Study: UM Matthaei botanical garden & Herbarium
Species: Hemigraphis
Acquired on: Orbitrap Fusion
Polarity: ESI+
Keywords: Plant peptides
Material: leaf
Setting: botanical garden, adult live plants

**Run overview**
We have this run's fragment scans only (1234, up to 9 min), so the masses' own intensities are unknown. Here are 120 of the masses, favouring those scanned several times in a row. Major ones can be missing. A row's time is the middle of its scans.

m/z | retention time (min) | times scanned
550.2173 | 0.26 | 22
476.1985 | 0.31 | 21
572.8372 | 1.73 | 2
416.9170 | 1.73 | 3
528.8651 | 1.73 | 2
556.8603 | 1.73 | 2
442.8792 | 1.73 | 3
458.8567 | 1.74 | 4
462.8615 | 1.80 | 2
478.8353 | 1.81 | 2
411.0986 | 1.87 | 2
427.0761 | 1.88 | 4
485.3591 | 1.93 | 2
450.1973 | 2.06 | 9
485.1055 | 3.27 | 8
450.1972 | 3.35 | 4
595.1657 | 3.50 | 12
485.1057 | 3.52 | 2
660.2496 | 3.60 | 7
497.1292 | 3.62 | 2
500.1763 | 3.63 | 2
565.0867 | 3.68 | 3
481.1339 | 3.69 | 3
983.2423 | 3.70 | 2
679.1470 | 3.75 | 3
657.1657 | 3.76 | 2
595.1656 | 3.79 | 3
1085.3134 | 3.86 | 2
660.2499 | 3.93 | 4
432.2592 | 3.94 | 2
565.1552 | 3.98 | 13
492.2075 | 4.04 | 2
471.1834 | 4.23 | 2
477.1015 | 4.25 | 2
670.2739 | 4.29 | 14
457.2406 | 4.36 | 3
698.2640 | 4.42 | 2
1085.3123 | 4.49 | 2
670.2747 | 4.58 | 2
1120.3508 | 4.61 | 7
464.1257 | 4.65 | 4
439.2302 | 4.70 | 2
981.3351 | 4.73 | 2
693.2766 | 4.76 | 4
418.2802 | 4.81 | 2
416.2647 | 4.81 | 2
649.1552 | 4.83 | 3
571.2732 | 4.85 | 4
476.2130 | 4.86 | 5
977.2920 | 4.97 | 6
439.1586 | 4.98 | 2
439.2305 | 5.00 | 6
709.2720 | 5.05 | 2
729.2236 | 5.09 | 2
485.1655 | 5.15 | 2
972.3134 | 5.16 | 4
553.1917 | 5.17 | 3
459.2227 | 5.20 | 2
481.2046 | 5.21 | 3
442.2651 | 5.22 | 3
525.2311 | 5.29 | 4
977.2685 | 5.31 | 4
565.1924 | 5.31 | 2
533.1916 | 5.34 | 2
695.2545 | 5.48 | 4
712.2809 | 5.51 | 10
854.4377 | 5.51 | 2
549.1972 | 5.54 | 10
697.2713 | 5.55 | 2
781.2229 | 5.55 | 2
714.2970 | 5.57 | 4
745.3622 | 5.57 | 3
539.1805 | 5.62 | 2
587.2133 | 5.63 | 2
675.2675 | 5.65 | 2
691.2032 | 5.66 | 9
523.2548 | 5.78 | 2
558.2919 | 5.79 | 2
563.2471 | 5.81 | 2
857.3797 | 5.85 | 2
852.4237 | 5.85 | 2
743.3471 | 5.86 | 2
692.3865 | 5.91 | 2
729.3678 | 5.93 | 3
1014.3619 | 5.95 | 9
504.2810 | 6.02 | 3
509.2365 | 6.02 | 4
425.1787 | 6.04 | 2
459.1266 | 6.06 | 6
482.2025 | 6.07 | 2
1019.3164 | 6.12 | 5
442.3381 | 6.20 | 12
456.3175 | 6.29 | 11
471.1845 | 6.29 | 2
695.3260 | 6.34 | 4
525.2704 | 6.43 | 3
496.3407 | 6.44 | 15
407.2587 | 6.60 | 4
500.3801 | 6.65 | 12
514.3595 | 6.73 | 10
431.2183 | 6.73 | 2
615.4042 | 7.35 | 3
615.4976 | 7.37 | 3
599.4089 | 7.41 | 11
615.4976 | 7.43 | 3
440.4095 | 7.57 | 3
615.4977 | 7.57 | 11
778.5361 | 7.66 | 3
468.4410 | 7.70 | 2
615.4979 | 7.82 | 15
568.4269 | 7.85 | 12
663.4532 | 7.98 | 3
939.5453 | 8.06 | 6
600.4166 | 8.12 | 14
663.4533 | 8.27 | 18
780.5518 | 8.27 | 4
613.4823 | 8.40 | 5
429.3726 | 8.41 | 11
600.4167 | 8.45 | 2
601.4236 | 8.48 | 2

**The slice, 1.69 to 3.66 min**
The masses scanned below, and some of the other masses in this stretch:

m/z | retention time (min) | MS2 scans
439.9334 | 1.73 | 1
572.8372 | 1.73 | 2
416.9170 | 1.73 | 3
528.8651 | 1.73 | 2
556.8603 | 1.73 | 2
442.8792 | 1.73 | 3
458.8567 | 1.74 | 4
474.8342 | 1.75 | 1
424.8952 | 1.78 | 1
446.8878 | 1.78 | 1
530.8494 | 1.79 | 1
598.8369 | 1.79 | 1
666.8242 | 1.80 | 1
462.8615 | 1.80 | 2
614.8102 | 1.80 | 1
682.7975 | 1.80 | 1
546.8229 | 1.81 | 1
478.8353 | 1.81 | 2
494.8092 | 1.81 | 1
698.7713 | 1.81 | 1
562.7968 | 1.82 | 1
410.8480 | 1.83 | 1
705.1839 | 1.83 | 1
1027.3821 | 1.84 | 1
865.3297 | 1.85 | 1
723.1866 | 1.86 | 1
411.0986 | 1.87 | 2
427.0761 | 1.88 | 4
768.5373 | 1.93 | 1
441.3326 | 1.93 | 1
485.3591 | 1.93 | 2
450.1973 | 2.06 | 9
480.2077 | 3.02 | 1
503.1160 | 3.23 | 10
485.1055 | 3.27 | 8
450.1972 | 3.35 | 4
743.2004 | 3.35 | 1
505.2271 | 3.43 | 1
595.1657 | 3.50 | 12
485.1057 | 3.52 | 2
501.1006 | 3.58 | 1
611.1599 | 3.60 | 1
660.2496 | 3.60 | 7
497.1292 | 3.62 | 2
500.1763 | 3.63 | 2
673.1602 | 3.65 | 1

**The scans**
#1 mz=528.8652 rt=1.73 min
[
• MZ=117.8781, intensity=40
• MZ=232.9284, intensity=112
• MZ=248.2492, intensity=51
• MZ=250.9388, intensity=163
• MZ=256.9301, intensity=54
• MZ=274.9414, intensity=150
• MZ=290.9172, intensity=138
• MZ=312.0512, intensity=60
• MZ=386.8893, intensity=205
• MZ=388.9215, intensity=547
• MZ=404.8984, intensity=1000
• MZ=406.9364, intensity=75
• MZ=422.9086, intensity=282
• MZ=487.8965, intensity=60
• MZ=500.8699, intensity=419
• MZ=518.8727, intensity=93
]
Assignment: Reads as inorganic or metal-containing ion. (p = 0.80)

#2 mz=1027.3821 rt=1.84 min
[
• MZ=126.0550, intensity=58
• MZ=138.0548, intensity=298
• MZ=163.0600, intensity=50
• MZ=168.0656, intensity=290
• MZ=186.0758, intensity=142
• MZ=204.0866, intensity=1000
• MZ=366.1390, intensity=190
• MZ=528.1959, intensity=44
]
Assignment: [M+H]+ of C39H66N2O29; a weak lead is CC(=O)NC1C(OC2C(CO)OC(O)C(NC(C)=O)C2OC2OC(C)C(O)C(O)C2O)OC(CO)C(OC2OC(COC3OC(CO)C(O)C(O)C3O)C(O)C(O)C2OC2OCC(O)C(O)C2O)C1O or something close to it. (p = 0.53).
Possible structures for C39H66N2O29 [M+H]+ (probability):
- CC(=O)NC1C(OC2C(CO)OC(O)C(NC(C)=O)C2OC2OC(C)C(O)C(O)C2O)OC(CO)C(OC2OC(COC3OC(CO)C(O)C(O)C3O)C(O)C(O)C2OC2OCC(O)C(O)C2O)C1O: 16%
- CC(=O)NC1C(OC2C(CO)OC(O)C(NC(C)=O)C2OC2OC(C)C(O)C(O)C2O)OC(CO)C(OC2OC(COC3OC(CO)C(O)C(O)C3O)C(O)C(O)C2OC2OC(CO)C(O)C2O)C1O: 7%
- CC(=O)NC1C(O)OC(CO)C(OC2OC(CO)C(OC3OC(COC4OC(CO)C(O)C(O)C4O)C(O)C(OC4OC(C)C(O)C(O)C4O)C3OC3OC(CO)C(O)C3O)C(O)C2NC(C)=O)C1O: 5%
- CC(=O)NC1C(OC2C(CO)OC(O)C(NC(C)=O)C2OC2OC(C)C(O)C(O)C2O)OC(CO)C(OC2OC(CO)C(O)C(OC3OC(CO)C(O)C(O)C3O)C2OC2OCC(O)C(O)C2O)C1O: 4%
- CC(=O)NC1C(O)OC(CO)C(OC2OC(CO)C(OC3OC(COC4OC(CO)C(O)C(O)C4O)C(O)C(OC4OC(C)C(O)C(O)C4O)C3OC3OCC(O)C(O)C3O)C(O)C2NC(C)=O)C1O: 4%
- other: 64%

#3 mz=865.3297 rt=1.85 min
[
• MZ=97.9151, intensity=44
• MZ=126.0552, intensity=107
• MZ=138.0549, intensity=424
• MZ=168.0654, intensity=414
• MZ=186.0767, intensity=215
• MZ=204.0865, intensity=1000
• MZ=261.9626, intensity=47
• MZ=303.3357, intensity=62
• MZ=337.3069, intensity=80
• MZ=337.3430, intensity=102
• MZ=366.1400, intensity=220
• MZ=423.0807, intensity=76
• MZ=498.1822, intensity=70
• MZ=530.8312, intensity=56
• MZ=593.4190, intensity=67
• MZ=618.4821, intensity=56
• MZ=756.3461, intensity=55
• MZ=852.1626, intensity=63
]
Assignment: Likely formula C33H56N2O24 ([M+H]+, ion C33H57N2O24+). (p = 0.90). Class: Organooxygen compounds.
Possible structures for C33H56N2O24 [M+H]+ (probability):
- CC(=O)NC1C(OC2C(CO)OC(O)C(NC(C)=O)C2OC2OC(C)C(O)C(O)C2O)OC(CO)C(OC2OC(CO)C(O)C(O)C2OC2OCC(O)C(O)C2O)C1O: 13%
- CC(=O)NC1C(OC2C(CO)OC(O)C(NC(C)=O)C2OC2OC(C)C(O)C(O)C2O)OC(CO)C(OC2OC(CO)C(O)C(O)C2OC2OC(CO)C(O)C2O)C1O: 6%
- other: 81%

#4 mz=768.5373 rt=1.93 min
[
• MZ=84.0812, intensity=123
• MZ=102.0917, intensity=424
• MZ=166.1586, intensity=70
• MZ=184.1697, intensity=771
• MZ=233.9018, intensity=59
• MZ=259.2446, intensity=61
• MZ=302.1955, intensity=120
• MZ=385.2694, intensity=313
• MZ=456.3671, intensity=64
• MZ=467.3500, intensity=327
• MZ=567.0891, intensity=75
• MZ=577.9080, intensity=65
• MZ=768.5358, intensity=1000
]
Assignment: By mass alone: 166.1586 C11H20N+, 102.0917 C5H12NO+, 84.0812 C5H10N+. Often a marker: 84.0812 (lysine or pipecolate immonium); isomers are possible.

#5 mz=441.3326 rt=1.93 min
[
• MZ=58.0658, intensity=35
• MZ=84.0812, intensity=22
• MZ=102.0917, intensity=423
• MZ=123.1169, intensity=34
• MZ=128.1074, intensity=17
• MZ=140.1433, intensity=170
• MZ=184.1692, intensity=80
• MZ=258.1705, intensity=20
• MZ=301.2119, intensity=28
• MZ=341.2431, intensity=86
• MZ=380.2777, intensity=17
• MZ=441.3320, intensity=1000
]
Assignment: Fragments: 341.2431 C18H33N2O4+, 140.1433 C9H18N+, 102.0917 C5H12NO+. Likely formula C24H44N2O5 ([M+H]+, ion C24H45N2O5+). (p = 0.99). Class: Piperidines.
Possible structures for C24H44N2O5 [M+H]+ (probability):
- CC1(C)CC(OC(=O)CCC(=O)OC2CC(C)(C)N(CCO)C(C)(C)C2)CC(C)(C)N1 (in silico): 12%
- other: 88%

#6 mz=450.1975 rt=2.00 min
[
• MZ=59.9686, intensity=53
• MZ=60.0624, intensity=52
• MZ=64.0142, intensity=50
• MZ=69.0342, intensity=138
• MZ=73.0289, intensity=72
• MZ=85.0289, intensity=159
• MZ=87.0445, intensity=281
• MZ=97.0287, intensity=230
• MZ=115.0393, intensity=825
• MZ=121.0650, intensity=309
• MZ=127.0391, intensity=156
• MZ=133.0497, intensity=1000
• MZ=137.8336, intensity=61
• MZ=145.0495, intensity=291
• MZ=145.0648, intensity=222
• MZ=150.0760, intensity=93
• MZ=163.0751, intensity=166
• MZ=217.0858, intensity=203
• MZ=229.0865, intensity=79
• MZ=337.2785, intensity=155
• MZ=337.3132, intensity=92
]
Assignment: [M+NH4]+ of C19H28O11; probably osmanthuside H, OCC1(O)COC(OCC2OC(OCCc3ccc(O)cc3)C(O)C(O)C2O)C1O or a near isomer. (p = 0.90) Class: Phenols.

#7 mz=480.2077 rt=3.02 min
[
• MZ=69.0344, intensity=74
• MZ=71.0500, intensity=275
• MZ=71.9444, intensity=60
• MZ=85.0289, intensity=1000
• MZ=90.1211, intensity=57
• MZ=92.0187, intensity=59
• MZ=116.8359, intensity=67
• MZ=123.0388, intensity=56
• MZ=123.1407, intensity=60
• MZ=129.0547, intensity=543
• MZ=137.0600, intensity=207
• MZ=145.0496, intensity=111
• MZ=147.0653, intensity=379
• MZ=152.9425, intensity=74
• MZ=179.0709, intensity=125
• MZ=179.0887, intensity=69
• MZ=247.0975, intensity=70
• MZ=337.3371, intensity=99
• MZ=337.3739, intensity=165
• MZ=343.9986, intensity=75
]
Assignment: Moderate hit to Verbasoside, CC1OC(OC2C(O)C(CO)OC(OCCc3ccc(O)c(O)c3)C2O)C(O)C(O)C1O; C20H30O12 as [M+NH4]+. The formula is firmer than the structure. Belongs to Organic oxygen compounds / Organooxygen compounds.

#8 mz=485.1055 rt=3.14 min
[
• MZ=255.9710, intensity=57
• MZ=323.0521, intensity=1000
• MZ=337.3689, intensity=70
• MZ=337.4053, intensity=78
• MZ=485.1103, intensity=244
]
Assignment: Losses from the precursor: C6H10O5 to 323.0521. Likely formula C22H22O11 ([M+Na]+, ion C22H22NaO11+). (p = 0.78)

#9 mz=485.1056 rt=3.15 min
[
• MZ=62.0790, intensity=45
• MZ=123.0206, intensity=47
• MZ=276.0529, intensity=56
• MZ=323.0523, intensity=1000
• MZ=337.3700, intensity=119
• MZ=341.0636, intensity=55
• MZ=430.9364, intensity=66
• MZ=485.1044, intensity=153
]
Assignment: Losses from the precursor: C6H10O5 to 323.0523. Likely formula C22H22O11 ([M+Na]+, ion C22H22NaO11+). (p = 0.89)

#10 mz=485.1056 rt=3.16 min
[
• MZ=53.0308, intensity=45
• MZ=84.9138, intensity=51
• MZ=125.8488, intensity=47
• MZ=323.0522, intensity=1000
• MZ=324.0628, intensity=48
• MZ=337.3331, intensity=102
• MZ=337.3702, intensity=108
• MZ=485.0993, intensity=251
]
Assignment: Losses from the precursor: C6H10O5 to 323.0522. Likely formula C22H22O11 ([M+Na]+, ion C22H22NaO11+). This scan alone may not settle the call. (p = 0.83)

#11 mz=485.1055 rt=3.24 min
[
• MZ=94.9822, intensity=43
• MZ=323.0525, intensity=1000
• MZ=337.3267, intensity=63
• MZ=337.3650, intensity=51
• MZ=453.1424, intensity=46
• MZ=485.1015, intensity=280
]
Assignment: Losses from the precursor: C6H10O5 to 323.0525. Likely formula C22H22O11 ([M+Na]+, ion C22H22NaO11+). This scan alone may not settle the call. (p = 0.83)

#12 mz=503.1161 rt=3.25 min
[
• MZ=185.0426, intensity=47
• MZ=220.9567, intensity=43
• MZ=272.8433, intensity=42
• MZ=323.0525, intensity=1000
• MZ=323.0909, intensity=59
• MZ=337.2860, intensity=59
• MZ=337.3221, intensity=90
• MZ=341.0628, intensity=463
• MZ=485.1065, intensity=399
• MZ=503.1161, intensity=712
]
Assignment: Likely formula C22H24O12 ([M+Na]+, ion C22H24NaO12+). (p = 0.92)

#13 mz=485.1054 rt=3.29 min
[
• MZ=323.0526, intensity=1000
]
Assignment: Losses from the precursor: C6H10O5 to 323.0526. Likely formula C22H22O11 ([M+Na]+, ion C22H22NaO11+). (p = 0.78)

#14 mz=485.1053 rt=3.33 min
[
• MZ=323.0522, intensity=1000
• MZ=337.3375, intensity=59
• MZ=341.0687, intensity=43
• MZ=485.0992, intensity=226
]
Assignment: Losses from the precursor: C6H10O5 to 323.0522. Likely formula C22H22O11 ([M+Na]+, ion C22H22NaO11+). (p = 0.82)

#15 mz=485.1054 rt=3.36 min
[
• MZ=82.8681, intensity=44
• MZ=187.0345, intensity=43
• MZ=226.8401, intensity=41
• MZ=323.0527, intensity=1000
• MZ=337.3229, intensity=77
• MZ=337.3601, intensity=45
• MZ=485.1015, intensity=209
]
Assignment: Losses from the precursor: C6H10O5 to 323.0527. Likely formula C22H22O11 ([M+Na]+, ion C22H22NaO11+). (p = 0.89).
Possible structures for C22H22O11 [M+Na]+ (probability):
- Tectoridin, COc1c(OC2OC(CO)C(O)C(O)C2O)cc2occ(-c3ccc(O)cc3)c(=O)c2c1O: 35%
- COc1cc(O)c2c(=O)c(-c3ccc(O)cc3OC3OC(CO)C(O)C(O)C3O)coc2c1: 4%
- other: 61%

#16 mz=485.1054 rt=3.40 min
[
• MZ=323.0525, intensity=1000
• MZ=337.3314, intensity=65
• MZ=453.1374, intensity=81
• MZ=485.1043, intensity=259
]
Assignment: Losses from the precursor: C6H10O5 to 323.0525. The ion is C22H22NaO11+. This scan alone may not settle the call. (p = 0.97).
Possible structures for C22H22O11 [M+Na]+ (probability):
- Tectoridin, COc1c(OC2OC(CO)C(O)C(O)C2O)cc2occ(-c3ccc(O)cc3)c(=O)c2c1O: 14%
- COc1cc(O)c2c(=O)c(-c3ccc(O)cc3OC3OC(CO)C(O)C(O)C3O)coc2c1: 4%
- Leptosin, COc1c(OC2OC(CO)C(O)C(O)C2O)ccc2c1OC(=Cc1ccc(O)c(O)c1)C2=O: 4%
- other: 78%

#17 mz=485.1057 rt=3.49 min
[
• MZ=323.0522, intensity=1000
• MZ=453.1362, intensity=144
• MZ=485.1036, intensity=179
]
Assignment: Losses from the precursor: C6H10O5 to 323.0522. The ion is C24H21O11+. Possibly formed in the source.

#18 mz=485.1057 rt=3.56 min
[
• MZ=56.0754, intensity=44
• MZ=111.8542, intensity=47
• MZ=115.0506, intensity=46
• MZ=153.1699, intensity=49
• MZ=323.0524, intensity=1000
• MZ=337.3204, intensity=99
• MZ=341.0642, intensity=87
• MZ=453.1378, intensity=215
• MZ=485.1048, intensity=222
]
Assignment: Losses from the precursor: C6H10O5 to 323.0524. Likely formula C22H22O11 ([M+Na]+, ion C22H22NaO11+). This scan alone may not settle the call. (p = 0.83).
Possible structures for C22H22O11 [M+Na]+ (probability):
- Tectoridin, COc1c(OC2OC(CO)C(O)C(O)C2O)cc2occ(-c3ccc(O)cc3)c(=O)c2c1O: 31%
- COc1cc(O)c2c(=O)c(-c3ccc(O)cc3OC3OC(CO)C(O)C(O)C3O)coc2c1: 3%
- other: 66%

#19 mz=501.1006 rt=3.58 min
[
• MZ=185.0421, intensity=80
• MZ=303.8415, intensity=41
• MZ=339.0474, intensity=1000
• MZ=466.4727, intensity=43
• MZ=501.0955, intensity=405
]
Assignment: The ion is C22H22NaO12+. (p = 0.97)

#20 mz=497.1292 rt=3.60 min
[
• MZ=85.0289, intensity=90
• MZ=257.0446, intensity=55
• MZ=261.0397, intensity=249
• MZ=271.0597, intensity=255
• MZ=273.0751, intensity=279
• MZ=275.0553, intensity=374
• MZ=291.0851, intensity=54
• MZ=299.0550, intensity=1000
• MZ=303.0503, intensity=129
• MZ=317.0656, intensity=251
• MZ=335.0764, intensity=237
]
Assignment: Tentative composition C22H25O13+. (p = 0.72)

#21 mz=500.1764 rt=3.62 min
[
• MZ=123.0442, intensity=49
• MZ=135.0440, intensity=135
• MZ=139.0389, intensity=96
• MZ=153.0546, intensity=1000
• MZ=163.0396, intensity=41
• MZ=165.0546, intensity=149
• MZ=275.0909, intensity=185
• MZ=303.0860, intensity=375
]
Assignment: Likely formula C22H26O12 ([M+NH4]+, ion C22H30NO12+). (p = 0.98)

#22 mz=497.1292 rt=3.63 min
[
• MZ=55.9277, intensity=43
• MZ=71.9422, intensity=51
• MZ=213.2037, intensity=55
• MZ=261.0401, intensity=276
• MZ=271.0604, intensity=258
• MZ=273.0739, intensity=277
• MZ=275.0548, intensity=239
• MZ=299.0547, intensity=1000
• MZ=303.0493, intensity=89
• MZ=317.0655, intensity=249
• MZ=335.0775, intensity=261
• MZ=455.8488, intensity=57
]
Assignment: Losses from the precursor: C6H10O5 to 335.0775, C6H12O6 to 317.0655. Fragment formulas: 335.0775 C16H15O8+, 299.0547 C16H11O6+, 271.0604 C15H11O5+, 261.0401 C13H9O6+. Tentative composition C22H25O13+. (p = 0.72)

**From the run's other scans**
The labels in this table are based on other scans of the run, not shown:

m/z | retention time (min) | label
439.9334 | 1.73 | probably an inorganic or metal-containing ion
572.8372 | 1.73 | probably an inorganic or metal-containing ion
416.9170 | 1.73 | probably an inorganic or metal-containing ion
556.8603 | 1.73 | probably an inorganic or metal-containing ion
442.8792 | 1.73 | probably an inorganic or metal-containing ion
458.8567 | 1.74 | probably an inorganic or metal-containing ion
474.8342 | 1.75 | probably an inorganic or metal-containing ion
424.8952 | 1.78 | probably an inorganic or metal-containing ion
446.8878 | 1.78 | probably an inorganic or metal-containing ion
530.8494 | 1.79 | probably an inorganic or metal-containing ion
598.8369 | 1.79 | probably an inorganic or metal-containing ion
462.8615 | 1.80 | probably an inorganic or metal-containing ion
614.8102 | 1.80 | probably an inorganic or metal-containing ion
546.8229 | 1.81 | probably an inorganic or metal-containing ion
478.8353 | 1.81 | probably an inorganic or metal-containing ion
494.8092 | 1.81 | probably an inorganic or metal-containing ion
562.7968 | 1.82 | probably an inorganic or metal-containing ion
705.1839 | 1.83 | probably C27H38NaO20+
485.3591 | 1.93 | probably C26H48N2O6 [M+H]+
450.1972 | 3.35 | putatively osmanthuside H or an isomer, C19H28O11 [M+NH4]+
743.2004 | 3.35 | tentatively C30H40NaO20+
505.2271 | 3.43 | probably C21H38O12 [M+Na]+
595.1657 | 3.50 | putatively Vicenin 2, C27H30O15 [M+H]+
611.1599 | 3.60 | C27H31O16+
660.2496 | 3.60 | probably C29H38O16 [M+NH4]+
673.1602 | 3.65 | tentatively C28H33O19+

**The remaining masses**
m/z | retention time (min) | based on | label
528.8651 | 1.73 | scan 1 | probably an inorganic or metal-containing ion
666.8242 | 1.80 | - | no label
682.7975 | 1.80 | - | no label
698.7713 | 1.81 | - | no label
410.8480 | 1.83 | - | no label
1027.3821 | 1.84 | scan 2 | tentatively CC(=O)NC1C(OC2C(CO)OC(O)C(NC(C)=O)C2OC2OC(C)C(O)C(O)C2O)OC(CO)C(OC2OC(COC3OC(CO)C(O)C(O)C3O)C(O)C(O)C2OC2OCC(O)C(O)C2O)C1O or an isomer, C39H66N2O29 [M+H]+
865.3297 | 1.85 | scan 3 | probably C33H56N2O24 [M+H]+
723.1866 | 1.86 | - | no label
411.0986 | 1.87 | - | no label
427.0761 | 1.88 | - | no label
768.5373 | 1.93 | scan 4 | no label
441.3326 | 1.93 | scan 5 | probably C24H44N2O5 [M+H]+
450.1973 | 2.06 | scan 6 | likely osmanthuside H or an isomer, C19H28O11 [M+NH4]+
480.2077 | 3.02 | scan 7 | tentatively Verbasoside or an isomer, C20H30O12 [M+NH4]+
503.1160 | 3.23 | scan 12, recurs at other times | probably C22H24O12 [M+Na]+ (perhaps background, or a peak's tail)
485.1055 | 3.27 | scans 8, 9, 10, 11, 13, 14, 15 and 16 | probably C22H22O11 [M+Na]+
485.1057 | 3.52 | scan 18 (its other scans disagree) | probably C22H22O11 [M+Na]+
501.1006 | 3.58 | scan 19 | C22H22NaO12+
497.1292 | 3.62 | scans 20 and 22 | tentatively C22H25O13+
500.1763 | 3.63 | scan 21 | probably C22H26O12 [M+NH4]+